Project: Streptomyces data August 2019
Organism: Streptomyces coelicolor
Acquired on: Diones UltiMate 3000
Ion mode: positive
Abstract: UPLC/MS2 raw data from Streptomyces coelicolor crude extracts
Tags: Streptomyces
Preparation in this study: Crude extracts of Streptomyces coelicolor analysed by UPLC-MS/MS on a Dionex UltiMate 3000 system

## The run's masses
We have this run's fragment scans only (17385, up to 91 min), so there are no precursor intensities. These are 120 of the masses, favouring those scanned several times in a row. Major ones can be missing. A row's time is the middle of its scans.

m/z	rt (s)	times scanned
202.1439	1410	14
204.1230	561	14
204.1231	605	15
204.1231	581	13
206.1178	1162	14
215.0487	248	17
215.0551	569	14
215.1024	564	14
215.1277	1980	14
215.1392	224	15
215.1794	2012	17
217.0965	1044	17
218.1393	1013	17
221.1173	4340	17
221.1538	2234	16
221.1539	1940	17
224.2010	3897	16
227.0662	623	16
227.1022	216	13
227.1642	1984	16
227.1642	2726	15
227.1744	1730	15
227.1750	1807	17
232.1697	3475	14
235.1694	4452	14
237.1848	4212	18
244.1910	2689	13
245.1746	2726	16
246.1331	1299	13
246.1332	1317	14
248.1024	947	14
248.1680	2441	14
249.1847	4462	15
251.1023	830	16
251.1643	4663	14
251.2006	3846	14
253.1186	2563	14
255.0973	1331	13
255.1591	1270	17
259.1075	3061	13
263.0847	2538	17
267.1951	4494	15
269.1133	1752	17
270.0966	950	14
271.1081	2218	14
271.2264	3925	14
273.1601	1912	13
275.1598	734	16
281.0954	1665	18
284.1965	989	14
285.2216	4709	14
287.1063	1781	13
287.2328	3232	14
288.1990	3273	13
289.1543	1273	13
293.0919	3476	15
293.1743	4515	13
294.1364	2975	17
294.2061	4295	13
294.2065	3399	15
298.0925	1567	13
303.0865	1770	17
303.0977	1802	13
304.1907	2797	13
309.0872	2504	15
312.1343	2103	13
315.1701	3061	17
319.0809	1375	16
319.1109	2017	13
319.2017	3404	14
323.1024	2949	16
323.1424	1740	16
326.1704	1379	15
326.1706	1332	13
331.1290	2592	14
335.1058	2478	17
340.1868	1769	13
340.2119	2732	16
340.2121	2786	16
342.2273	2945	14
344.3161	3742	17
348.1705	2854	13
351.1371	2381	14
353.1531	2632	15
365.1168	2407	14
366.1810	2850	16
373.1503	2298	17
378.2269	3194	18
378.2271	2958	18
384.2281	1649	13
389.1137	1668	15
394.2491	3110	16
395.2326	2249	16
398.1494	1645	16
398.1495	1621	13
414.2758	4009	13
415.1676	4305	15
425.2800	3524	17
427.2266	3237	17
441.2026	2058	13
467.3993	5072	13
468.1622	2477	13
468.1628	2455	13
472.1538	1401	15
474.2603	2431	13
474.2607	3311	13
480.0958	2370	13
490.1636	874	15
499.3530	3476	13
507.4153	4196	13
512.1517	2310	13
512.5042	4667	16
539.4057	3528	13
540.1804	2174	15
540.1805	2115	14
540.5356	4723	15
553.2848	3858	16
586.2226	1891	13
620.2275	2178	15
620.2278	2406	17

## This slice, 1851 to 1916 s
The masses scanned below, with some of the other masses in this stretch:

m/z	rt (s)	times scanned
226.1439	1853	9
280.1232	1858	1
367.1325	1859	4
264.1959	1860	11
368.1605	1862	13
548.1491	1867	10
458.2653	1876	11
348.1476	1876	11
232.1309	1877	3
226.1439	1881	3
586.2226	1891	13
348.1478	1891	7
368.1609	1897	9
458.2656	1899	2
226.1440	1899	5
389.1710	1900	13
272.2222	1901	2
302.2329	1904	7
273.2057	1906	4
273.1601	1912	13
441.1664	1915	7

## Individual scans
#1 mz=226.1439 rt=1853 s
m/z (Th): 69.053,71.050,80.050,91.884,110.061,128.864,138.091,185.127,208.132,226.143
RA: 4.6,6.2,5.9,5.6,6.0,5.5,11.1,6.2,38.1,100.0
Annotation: Likely formula C12H19NO3 ([M+H]+, ion C12H20NO3+). (p = 0.93).
Annotated peaks: 71.050 = C4H7O+ (loss of C8H13NO2); 80.050 = C5H6N+ (loss of C7H14O3); 110.061 = C6H8NO+ (loss of C6H12O2); 138.091 = C8H12NO+ (loss of C4H8O2); 208.132 = C12H18NO2+ (loss of H2O); 226.143 = C12H20NO3+ precursor

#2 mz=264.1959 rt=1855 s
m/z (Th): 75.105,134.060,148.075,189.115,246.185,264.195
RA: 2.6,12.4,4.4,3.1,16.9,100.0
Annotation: Likely formula C16H25NO2 ([M+H]+, ion C16H26NO2+). (p = 0.96).
Annotated peaks: 134.060 = C8H8NO+ (loss of C8H18O); 148.075 = C9H10NO+ (loss of C7H16O); 246.185 = C16H24NO+ (loss of H2O); 264.195 = C16H26NO2+ precursor

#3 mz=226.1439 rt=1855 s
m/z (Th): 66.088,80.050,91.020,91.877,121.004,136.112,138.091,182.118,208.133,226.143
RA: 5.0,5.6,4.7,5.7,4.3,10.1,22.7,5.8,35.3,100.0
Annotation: Best ion formula, uncertain: C12H20NO3+. (p = 0.86).
Possible structures for C12H19NO3 [M+H]+ (probability): CC(C)Cc1c(C(=O)O)ccn1CCCO: 0.10; OC1CCN=C2CCCC21CC1OCCO1: 0.05; CC12CCC(C(=O)N(CCO)C1=O)C2(C)C: 0.05; CN1C2CCC1CC(O)(C1(C(=O)O)CC1)C2: 0.05; other: 0.75
Annotated peaks: 80.050 = C5H6N+ (loss of C7H14O3); 136.112 = C9H14N+ (loss of C3H6O3); 138.091 = C8H12NO+ (loss of C4H8O2); 182.118 = C10H16NO2+ (loss of C2H4O); 208.133 = C12H18NO2+ (loss of H2O); 226.143 = C12H20NO3+ precursor

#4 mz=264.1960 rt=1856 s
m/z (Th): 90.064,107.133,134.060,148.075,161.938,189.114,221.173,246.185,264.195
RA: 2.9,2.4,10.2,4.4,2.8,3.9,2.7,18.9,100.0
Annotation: Likely formula C16H25NO2 ([M+H]+, ion C16H26NO2+). (p = 0.94).
Annotated peaks: 134.060 = C8H8NO+ (loss of C8H18O); 148.075 = C9H10NO+ (loss of C7H16O); 246.185 = C16H24NO+ (loss of H2O); 264.195 = C16H26NO2+ precursor

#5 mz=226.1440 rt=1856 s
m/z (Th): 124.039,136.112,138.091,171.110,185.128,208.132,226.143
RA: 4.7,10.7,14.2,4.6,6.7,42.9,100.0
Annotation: Likely formula C12H19NO3 ([M+H]+, ion C12H20NO3+). (p = 0.93).
Annotated peaks: 124.039 = C6H6NO2+ (loss of C6H14O); 136.112 = C9H14N+ (loss of C3H6O3); 138.091 = C8H12NO+ (loss of C4H8O2); 208.132 = C12H18NO2+ (loss of H2O); 226.143 = C12H20NO3+ precursor

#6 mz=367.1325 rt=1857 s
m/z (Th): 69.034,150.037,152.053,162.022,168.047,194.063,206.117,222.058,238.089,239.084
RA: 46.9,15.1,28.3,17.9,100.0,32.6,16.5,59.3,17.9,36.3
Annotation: Likely formula C17H22N2O5S ([M+H]+, ion C17H23N2O5S+). (p = 0.92). Class: Carboxylic acids and derivatives.
Annotated peaks: 69.034 = C4H5O+; 150.037 = C8H8NS+; 152.053 = C8H10NS+; 162.022 = C5H8NO3S+; 168.047 = C8H10NOS+ (loss of C9H13NO4); 194.063 = C10H12NOS+ (loss of C7H11NO4); 206.117 = C12H16NO2+ (loss of C5H7NO3S); 222.058 = C11H12NO2S+ (loss of C6H11NO3); 238.089 = C12H16NO2S+ (loss of C5H7NO3); 239.084 = C11H15N2O2S+ (loss of C6H8O3)

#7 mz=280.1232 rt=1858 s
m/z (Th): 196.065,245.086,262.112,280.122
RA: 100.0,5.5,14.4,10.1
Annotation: Likely formula C12H17N5OS ([M+H]+, ion C12H18N5OS+). (p = 0.97).
Possible structures for C12H17N5OS [M+H]+ (probability): CSc1nc(NCC=C(C)CO)c2c(ncn2C)n1: 0.19; CSc1nc(NCC=C(C)CO)c2ncn(C)c2n1 (in silico): 0.06; CSc1nc(N(C)CC=C(C)CO)c2[nH]cnc2n1 (in silico): 0.04; other: 0.71
Annotated peaks: 196.065 = C7H10N5S+ (loss of C5H8O); 245.086 = C12H13N4S+ (loss of H2O + NH3); 262.112 = C12H16N5S+ (loss of H2O); 280.122 = C12H18N5OS+ precursor

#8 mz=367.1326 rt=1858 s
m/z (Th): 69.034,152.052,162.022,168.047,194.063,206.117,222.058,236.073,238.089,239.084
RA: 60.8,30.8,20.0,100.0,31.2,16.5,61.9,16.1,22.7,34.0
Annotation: Likely formula C17H22N2O5S ([M+H]+, ion C17H23N2O5S+). (p = 0.91). Class: Carboxylic acids and derivatives.
Annotated peaks: 69.034 = C4H5O+; 152.052 = C8H10NS+; 162.022 = C5H8NO3S+; 168.047 = C8H10NOS+ (loss of C9H13NO4); 194.063 = C10H12NOS+ (loss of C7H11NO4); 206.117 = C12H16NO2+ (loss of C5H7NO3S); 222.058 = C11H12NO2S+ (loss of C6H11NO3); 236.073 = C12H14NO2S+ (loss of C5H9NO3); 238.089 = C12H16NO2S+ (loss of C5H7NO3); 239.084 = C11H15N2O2S+ (loss of C6H8O3)

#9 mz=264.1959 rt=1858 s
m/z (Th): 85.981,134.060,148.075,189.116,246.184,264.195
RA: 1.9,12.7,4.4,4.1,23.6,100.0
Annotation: Likely formula C16H25NO2 ([M+H]+, ion C16H26NO2+). (p = 0.96).
Annotated peaks: 134.060 = C8H8NO+ (loss of C8H18O); 148.075 = C9H10NO+ (loss of C7H16O); 246.184 = C16H24NO+ (loss of H2O); 264.195 = C16H26NO2+ precursor

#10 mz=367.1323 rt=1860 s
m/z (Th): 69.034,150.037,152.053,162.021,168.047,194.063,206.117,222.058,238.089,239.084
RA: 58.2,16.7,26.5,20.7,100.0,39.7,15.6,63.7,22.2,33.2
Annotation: Likely formula C17H22N2O5S ([M+H]+, ion C17H23N2O5S+). (p = 0.91). Class: Carboxylic acids and derivatives.
Annotated peaks: 69.034 = C4H5O+; 150.037 = C8H8NS+; 152.053 = C8H10NS+; 162.021 = C5H8NO3S+; 168.047 = C8H10NOS+ (loss of C9H13NO4); 194.063 = C10H12NOS+ (loss of C7H11NO4); 206.117 = C12H16NO2+ (loss of C5H7NO3S); 222.058 = C11H12NO2S+ (loss of C6H11NO3); 238.089 = C12H16NO2S+ (loss of C5H7NO3); 239.084 = C11H15N2O2S+ (loss of C6H8O3)

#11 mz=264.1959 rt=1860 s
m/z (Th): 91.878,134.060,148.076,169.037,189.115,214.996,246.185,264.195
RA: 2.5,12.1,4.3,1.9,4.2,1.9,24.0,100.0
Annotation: Likely formula C16H25NO2 ([M+H]+, ion C16H26NO2+). (p = 0.95).
Annotated peaks: 134.060 = C8H8NO+ (loss of C8H18O); 148.076 = C9H10NO+ (loss of C7H16O); 246.185 = C16H24NO+ (loss of H2O); 264.195 = C16H26NO2+ precursor

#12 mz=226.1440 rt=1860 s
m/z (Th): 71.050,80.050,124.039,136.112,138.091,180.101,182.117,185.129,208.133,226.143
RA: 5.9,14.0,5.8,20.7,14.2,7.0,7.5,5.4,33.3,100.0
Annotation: Likely formula C12H19NO3 ([M+H]+, ion C12H20NO3+). (p = 0.90).
Annotated peaks: 71.050 = C4H7O+ (loss of C8H13NO2); 80.050 = C5H6N+ (loss of C7H14O3); 124.039 = C6H6NO2+ (loss of C6H14O); 136.112 = C9H14N+ (loss of C3H6O3); 138.091 = C8H12NO+ (loss of C4H8O2); 180.101 = C10H14NO2+ (loss of C2H6O); 182.117 = C10H16NO2+ (loss of C2H4O); 208.133 = C12H18NO2+ (loss of H2O); 226.143 = C12H20NO3+ precursor

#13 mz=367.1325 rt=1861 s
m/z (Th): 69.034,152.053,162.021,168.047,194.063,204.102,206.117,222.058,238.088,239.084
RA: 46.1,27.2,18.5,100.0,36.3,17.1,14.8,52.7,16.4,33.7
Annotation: Likely formula C17H22N2O5S ([M+H]+, ion C17H23N2O5S+). (p = 0.90). Class: Carboxylic acids and derivatives.
Annotated peaks: 69.034 = C4H5O+; 152.053 = C8H10NS+; 162.021 = C5H8NO3S+; 168.047 = C8H10NOS+ (loss of C9H13NO4); 194.063 = C10H12NOS+ (loss of C7H11NO4); 204.102 = C12H14NO2+ (loss of C5H9NO3S); 206.117 = C12H16NO2+ (loss of C5H7NO3S); 222.058 = C11H12NO2S+ (loss of C6H11NO3); 238.088 = C12H16NO2S+ (loss of C5H7NO3); 239.084 = C11H15N2O2S+ (loss of C6H8O3)

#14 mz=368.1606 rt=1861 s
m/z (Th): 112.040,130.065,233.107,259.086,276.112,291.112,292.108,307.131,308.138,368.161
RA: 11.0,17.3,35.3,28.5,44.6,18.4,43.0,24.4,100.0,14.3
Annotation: Likely formula C20H21N3O4 ([M+H]+, ion C20H22N3O4+). (p = 0.92).
Annotated peaks: 112.040 = C5H6NO2+; 130.065 = C9H8N+; 233.107 = C16H13N2+ (loss of C4H9NO4); 259.086 = C17H11N2O+; 276.112 = C17H14N3O+ (loss of C3H8O3); 291.112 = C18H15N2O2+ (loss of C2H7NO2); 292.108 = C17H14N3O2+ (loss of C3H8O2); 308.138 = C18H18N3O2+ (loss of C2H4O2); 368.161 = C20H22N3O4+ precursor

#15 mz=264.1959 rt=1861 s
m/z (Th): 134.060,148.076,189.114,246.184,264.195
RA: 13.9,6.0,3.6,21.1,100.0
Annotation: Likely formula C16H25NO2 ([M+H]+, ion C16H26NO2+). (p = 0.96).
Annotated peaks: 134.060 = C8H8NO+ (loss of C8H18O); 148.076 = C9H10NO+ (loss of C7H16O); 246.184 = C16H24NO+ (loss of H2O); 264.195 = C16H26NO2+ precursor

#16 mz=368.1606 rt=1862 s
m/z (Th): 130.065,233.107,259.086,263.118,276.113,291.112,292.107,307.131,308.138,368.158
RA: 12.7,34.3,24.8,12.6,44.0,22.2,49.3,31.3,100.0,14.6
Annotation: Likely formula C20H21N3O4 ([M+H]+, ion C20H22N3O4+). (p = 0.92).
Annotated peaks: 130.065 = C9H8N+; 233.107 = C16H13N2+ (loss of C4H9NO4); 259.086 = C17H11N2O+; 263.118 = C17H15N2O+ (loss of C3H7NO3); 276.113 = C17H14N3O+ (loss of C3H8O3); 291.112 = C18H15N2O2+ (loss of C2H7NO2); 292.107 = C17H14N3O2+ (loss of C3H8O2); 308.138 = C18H18N3O2+ (loss of C2H4O2); 368.158 = C20H22N3O4+ precursor

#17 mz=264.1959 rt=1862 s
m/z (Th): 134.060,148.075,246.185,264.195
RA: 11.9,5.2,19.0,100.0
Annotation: Likely formula C16H25NO2 ([M+H]+, ion C16H26NO2+). (p = 0.96).
Annotated peaks: 134.060 = C8H8NO+ (loss of C8H18O); 148.075 = C9H10NO+ (loss of C7H16O); 246.185 = C16H24NO+ (loss of H2O); 264.195 = C16H26NO2+ precursor

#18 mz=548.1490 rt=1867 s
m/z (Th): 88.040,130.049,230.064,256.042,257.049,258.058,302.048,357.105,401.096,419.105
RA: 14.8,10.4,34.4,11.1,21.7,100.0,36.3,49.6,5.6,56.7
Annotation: Precursor loses C5H7NO3 to 419.105. Fragments with one fitting formula: 88.040 C3H6NO2+.

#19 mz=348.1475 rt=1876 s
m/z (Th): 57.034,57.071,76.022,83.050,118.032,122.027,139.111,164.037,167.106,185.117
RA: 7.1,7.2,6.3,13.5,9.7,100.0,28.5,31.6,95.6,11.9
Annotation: Likely formula C15H25NO6S ([M+H]+, ion C15H26NO6S+). (p = 0.95). Class: Carboxylic acids and derivatives.
Annotated peaks: 57.034 = C3H5O+; 57.071 = C4H9+; 76.022 = C2H6NS+; 83.050 = C5H7O+; 118.032 = C4H8NOS+; 122.027 = C3H8NO2S+; 139.111 = C9H15O+; 164.037 = C5H10NO3S+ (loss of C10H16O3); 167.106 = C10H15O2+ (loss of C5H11NO4S); 185.117 = C10H17O3+ (loss of C5H9NO3S)

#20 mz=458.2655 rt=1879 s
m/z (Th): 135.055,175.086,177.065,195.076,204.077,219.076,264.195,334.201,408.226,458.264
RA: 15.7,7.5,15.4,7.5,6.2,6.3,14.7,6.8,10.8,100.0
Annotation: Likely formula C25H35N3O5 ([M+H]+, ion C25H36N3O5+). (p = 0.80).
Annotated peaks: 135.055 = C7H7N2O+; 175.086 = C10H11N2O+; 177.065 = C9H9N2O2+; 195.076 = C9H11N2O3+; 204.077 = C10H10N3O2+; 219.076 = C11H11N2O3+; 264.195 = C16H26NO2+ (loss of C9H10N2O3); 334.201 = C19H28NO4+ (loss of C6H8N2O); 408.226 = C24H30N3O3+; 458.264 = C25H36N3O5+ precursor

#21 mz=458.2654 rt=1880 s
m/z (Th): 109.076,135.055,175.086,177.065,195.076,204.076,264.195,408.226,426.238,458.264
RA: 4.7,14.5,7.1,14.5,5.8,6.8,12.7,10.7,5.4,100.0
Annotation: Likely formula C25H35N3O5 ([M+H]+, ion C25H36N3O5+). (p = 0.79).
Annotated peaks: 109.076 = C6H9N2+; 135.055 = C7H7N2O+; 175.086 = C10H11N2O+; 177.065 = C9H9N2O2+; 195.076 = C9H11N2O3+; 204.076 = C10H10N3O2+; 264.195 = C16H26NO2+ (loss of C9H10N2O3); 408.226 = C24H30N3O3+; 426.238 = C24H32N3O4+ (loss of CH4O); 458.264 = C25H36N3O5+ precursor

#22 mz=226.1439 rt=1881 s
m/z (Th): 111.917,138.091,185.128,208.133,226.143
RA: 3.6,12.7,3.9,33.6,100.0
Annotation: Likely formula C12H19NO3 ([M+H]+, ion C12H20NO3+). (p = 0.89).
Annotated peaks: 138.091 = C8H12NO+ (loss of C4H8O2); 208.133 = C12H18NO2+ (loss of H2O); 226.143 = C12H20NO3+ precursor

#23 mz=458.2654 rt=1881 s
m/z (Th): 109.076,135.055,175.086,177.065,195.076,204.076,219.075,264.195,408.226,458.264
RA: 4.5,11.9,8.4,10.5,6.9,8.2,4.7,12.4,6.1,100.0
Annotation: Likely formula C25H35N3O5 ([M+H]+, ion C25H36N3O5+). (p = 0.78).
Annotated peaks: 109.076 = C6H9N2+; 135.055 = C7H7N2O+; 175.086 = C10H11N2O+; 177.065 = C9H9N2O2+; 195.076 = C9H11N2O3+; 204.076 = C10H10N3O2+; 219.075 = C11H11N2O3+; 264.195 = C16H26NO2+ (loss of C9H10N2O3); 408.226 = C24H30N3O3+; 458.264 = C25H36N3O5+ precursor

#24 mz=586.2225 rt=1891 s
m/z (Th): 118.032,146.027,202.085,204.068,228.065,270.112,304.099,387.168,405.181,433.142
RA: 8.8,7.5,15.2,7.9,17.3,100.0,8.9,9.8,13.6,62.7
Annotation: Formula candidates: C29H36N3O8S+, score 0.17.

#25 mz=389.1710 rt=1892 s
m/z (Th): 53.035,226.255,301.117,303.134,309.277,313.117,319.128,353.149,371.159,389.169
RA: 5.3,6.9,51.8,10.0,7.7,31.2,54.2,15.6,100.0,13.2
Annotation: Best ion formula, uncertain: C20H25N2O6+. (p = 0.61).
Annotated peaks: 301.117 = C16H17N2O4+ (loss of C4H8O2); 303.134 = C16H19N2O4+ (loss of C4H6O2); 313.117 = C17H17N2O4+ (loss of C3H8O2); 319.128 = C16H19N2O5+ (loss of C4H6O); 353.149 = C20H21N2O4+ (loss of 2 H2O); 371.159 = C20H23N2O5+ (loss of H2O); 389.169 = C20H25N2O6+ precursor

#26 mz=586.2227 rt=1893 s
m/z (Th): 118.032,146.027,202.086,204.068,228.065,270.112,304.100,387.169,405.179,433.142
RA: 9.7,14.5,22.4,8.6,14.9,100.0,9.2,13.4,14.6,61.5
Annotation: Formula candidates: C29H36N3O8S+, score 0.17.

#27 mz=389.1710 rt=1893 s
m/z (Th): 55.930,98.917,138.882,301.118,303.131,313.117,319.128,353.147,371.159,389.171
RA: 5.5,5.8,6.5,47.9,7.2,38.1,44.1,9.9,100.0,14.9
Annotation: Best ion formula, uncertain: C20H25N2O6+. (p = 0.61).
Annotated peaks: 301.118 = C16H17N2O4+ (loss of C4H8O2); 303.131 = C16H19N2O4+ (loss of C4H6O2); 313.117 = C17H17N2O4+ (loss of C3H8O2); 319.128 = C16H19N2O5+ (loss of C4H6O); 353.147 = C20H21N2O4+ (loss of 2 H2O); 371.159 = C20H23N2O5+ (loss of H2O); 389.171 = C20H25N2O6+ precursor

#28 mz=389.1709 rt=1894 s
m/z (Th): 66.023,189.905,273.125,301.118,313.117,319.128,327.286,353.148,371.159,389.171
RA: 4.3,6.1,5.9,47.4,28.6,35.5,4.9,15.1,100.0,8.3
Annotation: Best ion formula, uncertain: C20H25N2O6+. (p = 0.61).
Annotated peaks: 273.125 = C15H17N2O3+ (loss of C5H8O3); 301.118 = C16H17N2O4+ (loss of C4H8O2); 313.117 = C17H17N2O4+ (loss of C3H8O2); 319.128 = C16H19N2O5+ (loss of C4H6O); 353.148 = C20H21N2O4+ (loss of 2 H2O); 371.159 = C20H23N2O5+ (loss of H2O); 389.171 = C20H25N2O6+ precursor

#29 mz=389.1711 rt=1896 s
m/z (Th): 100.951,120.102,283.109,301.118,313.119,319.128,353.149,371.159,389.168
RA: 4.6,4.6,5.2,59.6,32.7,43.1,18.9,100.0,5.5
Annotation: Best ion formula, uncertain: C20H25N2O6+. (p = 0.61).
Annotated peaks: 120.102 = C5H14NO2+; 283.109 = C16H15N2O3+ (loss of C4H10O3); 301.118 = C16H17N2O4+ (loss of C4H8O2); 313.119 = C17H17N2O4+ (loss of C3H8O2); 319.128 = C16H19N2O5+ (loss of C4H6O); 353.149 = C20H21N2O4+ (loss of 2 H2O); 371.159 = C20H23N2O5+ (loss of H2O); 389.168 = C20H25N2O6+ precursor

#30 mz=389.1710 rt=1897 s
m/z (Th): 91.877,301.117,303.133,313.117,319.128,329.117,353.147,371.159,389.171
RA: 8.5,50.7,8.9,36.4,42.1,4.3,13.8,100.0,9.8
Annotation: Best ion formula, uncertain: C20H25N2O6+. (p = 0.61).
Annotated peaks: 301.117 = C16H17N2O4+ (loss of C4H8O2); 303.133 = C16H19N2O4+ (loss of C4H6O2); 313.117 = C17H17N2O4+ (loss of C3H8O2); 319.128 = C16H19N2O5+ (loss of C4H6O); 353.147 = C20H21N2O4+ (loss of 2 H2O); 371.159 = C20H23N2O5+ (loss of H2O); 389.171 = C20H25N2O6+ precursor

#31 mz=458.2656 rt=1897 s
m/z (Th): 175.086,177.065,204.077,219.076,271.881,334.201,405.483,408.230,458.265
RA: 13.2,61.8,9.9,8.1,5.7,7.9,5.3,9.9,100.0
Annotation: Best ion formula, uncertain: C25H36N3O5+. This scan alone may not settle the call. (p = 0.69).
Annotated peaks: 175.086 = C10H11N2O+; 177.065 = C9H9N2O2+; 204.077 = C10H10N3O2+; 219.076 = C11H11N2O3+; 334.201 = C19H28NO4+ (loss of C6H8N2O); 408.230 = C24H30N3O3+; 458.265 = C25H36N3O5+ precursor

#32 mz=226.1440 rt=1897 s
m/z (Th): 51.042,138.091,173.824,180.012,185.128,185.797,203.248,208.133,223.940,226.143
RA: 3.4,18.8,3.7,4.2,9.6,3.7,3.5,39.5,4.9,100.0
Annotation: Likely formula C12H19NO3 ([M+H]+, ion C12H20NO3+). This scan alone may not settle the call. (p = 0.91).
Annotated peaks: 138.091 = C8H12NO+ (loss of C4H8O2); 208.133 = C12H18NO2+ (loss of H2O); 226.143 = C12H20NO3+ precursor

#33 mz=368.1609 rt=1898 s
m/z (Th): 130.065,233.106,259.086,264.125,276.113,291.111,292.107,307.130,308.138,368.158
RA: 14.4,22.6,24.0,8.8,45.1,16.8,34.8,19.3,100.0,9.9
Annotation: Likely formula C20H21N3O4 ([M+H]+, ion C20H22N3O4+). (p = 0.92).
Annotated peaks: 130.065 = C9H8N+; 233.106 = C16H13N2+ (loss of C4H9NO4); 259.086 = C17H11N2O+; 276.113 = C17H14N3O+ (loss of C3H8O3); 291.111 = C18H15N2O2+ (loss of C2H7NO2); 292.107 = C17H14N3O2+ (loss of C3H8O2); 308.138 = C18H18N3O2+ (loss of C2H4O2); 368.158 = C20H22N3O4+ precursor

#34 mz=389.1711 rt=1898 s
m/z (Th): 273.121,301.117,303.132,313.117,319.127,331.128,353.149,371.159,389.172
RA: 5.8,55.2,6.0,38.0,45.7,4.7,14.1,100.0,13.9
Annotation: Best ion formula, uncertain: C20H25N2O6+. (p = 0.61).
Annotated peaks: 301.117 = C16H17N2O4+ (loss of C4H8O2); 303.132 = C16H19N2O4+ (loss of C4H6O2); 313.117 = C17H17N2O4+ (loss of C3H8O2); 319.127 = C16H19N2O5+ (loss of C4H6O); 331.128 = C17H19N2O5+ (loss of C3H6O); 353.149 = C20H21N2O4+ (loss of 2 H2O); 371.159 = C20H23N2O5+ (loss of H2O); 389.172 = C20H25N2O6+ precursor

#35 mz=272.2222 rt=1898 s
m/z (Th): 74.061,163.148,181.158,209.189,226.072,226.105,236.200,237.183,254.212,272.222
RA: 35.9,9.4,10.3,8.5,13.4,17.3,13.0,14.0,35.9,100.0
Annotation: Composition C15H30NO3+; not identified further. (p = 0.99).
Annotated peaks: 74.061 = C3H8NO+ (loss of C12H22O2); 163.148 = C12H19+; 181.158 = C12H21O+ (loss of C3H9NO2); 209.189 = C14H25O+ (loss of CH5NO2); 236.200 = C15H26NO+ (loss of 2 H2O); 237.183 = C15H25O2+ (loss of H2O + NH3); 254.212 = C15H28NO2+ (loss of H2O); 272.222 = C15H30NO3+ precursor

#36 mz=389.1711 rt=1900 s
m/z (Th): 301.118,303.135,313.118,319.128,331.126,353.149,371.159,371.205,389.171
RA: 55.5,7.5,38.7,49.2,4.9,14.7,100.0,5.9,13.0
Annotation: Best ion formula, uncertain: C20H25N2O6+. (p = 0.61).
Annotated peaks: 301.118 = C16H17N2O4+ (loss of C4H8O2); 303.135 = C16H19N2O4+ (loss of C4H6O2); 313.118 = C17H17N2O4+ (loss of C3H8O2); 319.128 = C16H19N2O5+ (loss of C4H6O); 331.126 = C17H19N2O5+ (loss of C3H6O); 353.149 = C20H21N2O4+ (loss of 2 H2O); 371.159 = C20H23N2O5+ (loss of H2O); 389.171 = C20H25N2O6+ precursor

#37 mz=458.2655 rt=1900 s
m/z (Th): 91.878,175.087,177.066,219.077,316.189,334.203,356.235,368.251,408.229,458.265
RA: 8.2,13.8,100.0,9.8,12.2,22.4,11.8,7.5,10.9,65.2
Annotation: Best ion formula, uncertain: C25H36N3O5+. This scan alone may not settle the call. (p = 0.69).
Annotated peaks: 175.087 = C10H11N2O+; 177.066 = C9H9N2O2+; 219.077 = C11H11N2O3+; 334.203 = C19H28NO4+ (loss of C6H8N2O); 356.235 = C21H30N3O2+ (loss of C4H6O3); 408.229 = C24H30N3O3+; 458.265 = C25H36N3O5+ precursor

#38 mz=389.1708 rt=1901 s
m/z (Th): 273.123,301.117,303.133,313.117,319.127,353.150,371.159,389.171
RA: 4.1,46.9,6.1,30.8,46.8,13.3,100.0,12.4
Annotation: Best ion formula, uncertain: C20H25N2O6+. (p = 0.61).
Annotated peaks: 273.123 = C15H17N2O3+ (loss of C5H8O3); 301.117 = C16H17N2O4+ (loss of C4H8O2); 303.133 = C16H19N2O4+ (loss of C4H6O2); 313.117 = C17H17N2O4+ (loss of C3H8O2); 319.127 = C16H19N2O5+ (loss of C4H6O); 353.150 = C20H21N2O4+ (loss of 2 H2O); 371.159 = C20H23N2O5+ (loss of H2O); 389.171 = C20H25N2O6+ precursor

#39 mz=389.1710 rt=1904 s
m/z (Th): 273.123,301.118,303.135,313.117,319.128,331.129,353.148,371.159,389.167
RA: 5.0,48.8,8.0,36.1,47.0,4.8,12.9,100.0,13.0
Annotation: Best ion formula, uncertain: C20H25N2O6+. (p = 0.61).
Annotated peaks: 273.123 = C15H17N2O3+ (loss of C5H8O3); 301.118 = C16H17N2O4+ (loss of C4H8O2); 303.135 = C16H19N2O4+ (loss of C4H6O2); 313.117 = C17H17N2O4+ (loss of C3H8O2); 319.128 = C16H19N2O5+ (loss of C4H6O); 331.129 = C17H19N2O5+ (loss of C3H6O); 353.148 = C20H21N2O4+ (loss of 2 H2O); 371.159 = C20H23N2O5+ (loss of H2O); 389.167 = C20H25N2O6+ precursor

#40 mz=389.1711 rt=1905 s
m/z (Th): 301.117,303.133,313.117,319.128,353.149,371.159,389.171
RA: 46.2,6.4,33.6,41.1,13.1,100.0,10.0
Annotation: Best ion formula, uncertain: C20H25N2O6+. (p = 0.61).
Annotated peaks: 301.117 = C16H17N2O4+ (loss of C4H8O2); 303.133 = C16H19N2O4+ (loss of C4H6O2); 313.117 = C17H17N2O4+ (loss of C3H8O2); 319.128 = C16H19N2O5+ (loss of C4H6O); 353.149 = C20H21N2O4+ (loss of 2 H2O); 371.159 = C20H23N2O5+ (loss of H2O); 389.171 = C20H25N2O6+ precursor

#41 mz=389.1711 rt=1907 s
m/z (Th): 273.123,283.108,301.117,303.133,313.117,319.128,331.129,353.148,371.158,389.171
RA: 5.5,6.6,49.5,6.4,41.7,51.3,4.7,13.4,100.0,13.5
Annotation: Best ion formula, uncertain: C20H25N2O6+. (p = 0.61).
Annotated peaks: 273.123 = C15H17N2O3+ (loss of C5H8O3); 283.108 = C16H15N2O3+ (loss of C4H10O3); 301.117 = C16H17N2O4+ (loss of C4H8O2); 303.133 = C16H19N2O4+ (loss of C4H6O2); 313.117 = C17H17N2O4+ (loss of C3H8O2); 319.128 = C16H19N2O5+ (loss of C4H6O); 331.129 = C17H19N2O5+ (loss of C3H6O); 353.148 = C20H21N2O4+ (loss of 2 H2O); 371.158 = C20H23N2O5+ (loss of H2O); 389.171 = C20H25N2O6+ precursor

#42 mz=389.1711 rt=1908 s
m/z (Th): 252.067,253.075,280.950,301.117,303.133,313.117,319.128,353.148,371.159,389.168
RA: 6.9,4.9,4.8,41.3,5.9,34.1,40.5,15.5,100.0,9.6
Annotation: Best ion formula, uncertain: C20H25N2O6+. (p = 0.61).
Annotated peaks: 301.117 = C16H17N2O4+ (loss of C4H8O2); 303.133 = C16H19N2O4+ (loss of C4H6O2); 313.117 = C17H17N2O4+ (loss of C3H8O2); 319.128 = C16H19N2O5+ (loss of C4H6O); 353.148 = C20H21N2O4+ (loss of 2 H2O); 371.159 = C20H23N2O5+ (loss of H2O); 389.168 = C20H25N2O6+ precursor

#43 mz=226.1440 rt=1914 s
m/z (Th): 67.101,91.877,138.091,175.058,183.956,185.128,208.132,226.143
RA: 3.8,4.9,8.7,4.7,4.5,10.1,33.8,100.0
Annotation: Likely formula C12H19NO3 ([M+H]+, ion C12H20NO3+). This scan alone may not settle the call. (p = 0.91).
Annotated peaks: 138.091 = C8H12NO+ (loss of C4H8O2); 208.132 = C12H18NO2+ (loss of H2O); 226.143 = C12H20NO3+ precursor

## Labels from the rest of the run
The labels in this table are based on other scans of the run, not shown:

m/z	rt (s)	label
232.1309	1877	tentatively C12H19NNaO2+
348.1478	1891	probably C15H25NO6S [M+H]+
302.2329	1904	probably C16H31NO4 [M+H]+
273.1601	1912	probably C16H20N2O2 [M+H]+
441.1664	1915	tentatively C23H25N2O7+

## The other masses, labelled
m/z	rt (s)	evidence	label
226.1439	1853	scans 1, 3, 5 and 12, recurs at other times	probably C12H19NO3 [M+H]+ (perhaps background, or a peak's tail)
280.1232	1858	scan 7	probably C12H17N5OS [M+H]+
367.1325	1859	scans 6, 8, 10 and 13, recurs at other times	probably C17H22N2O5S [M+H]+ (perhaps background, or a peak's tail)
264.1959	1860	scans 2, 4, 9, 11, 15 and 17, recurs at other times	probably C16H25NO2 [M+H]+ (perhaps background, or a peak's tail)
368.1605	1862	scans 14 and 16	probably C20H21N3O4 [M+H]+
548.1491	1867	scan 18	unknown
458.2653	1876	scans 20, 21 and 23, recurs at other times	probably C25H35N3O5 [M+H]+ (perhaps background, or a peak's tail)
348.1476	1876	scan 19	probably C15H25NO6S [M+H]+
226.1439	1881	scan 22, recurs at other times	probably C12H19NO3 [M+H]+ (perhaps background, or a peak's tail)
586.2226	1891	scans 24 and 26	unknown
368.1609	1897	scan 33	probably C20H21N3O4 [M+H]+
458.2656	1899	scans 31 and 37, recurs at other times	tentatively C25H36N3O5+ (perhaps background, or a peak's tail)
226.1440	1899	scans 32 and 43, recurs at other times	probably C12H19NO3 [M+H]+ (perhaps background, or a peak's tail)
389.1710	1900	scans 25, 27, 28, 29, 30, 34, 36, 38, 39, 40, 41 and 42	tentatively C20H25N2O6+
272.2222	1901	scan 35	C15H30NO3+
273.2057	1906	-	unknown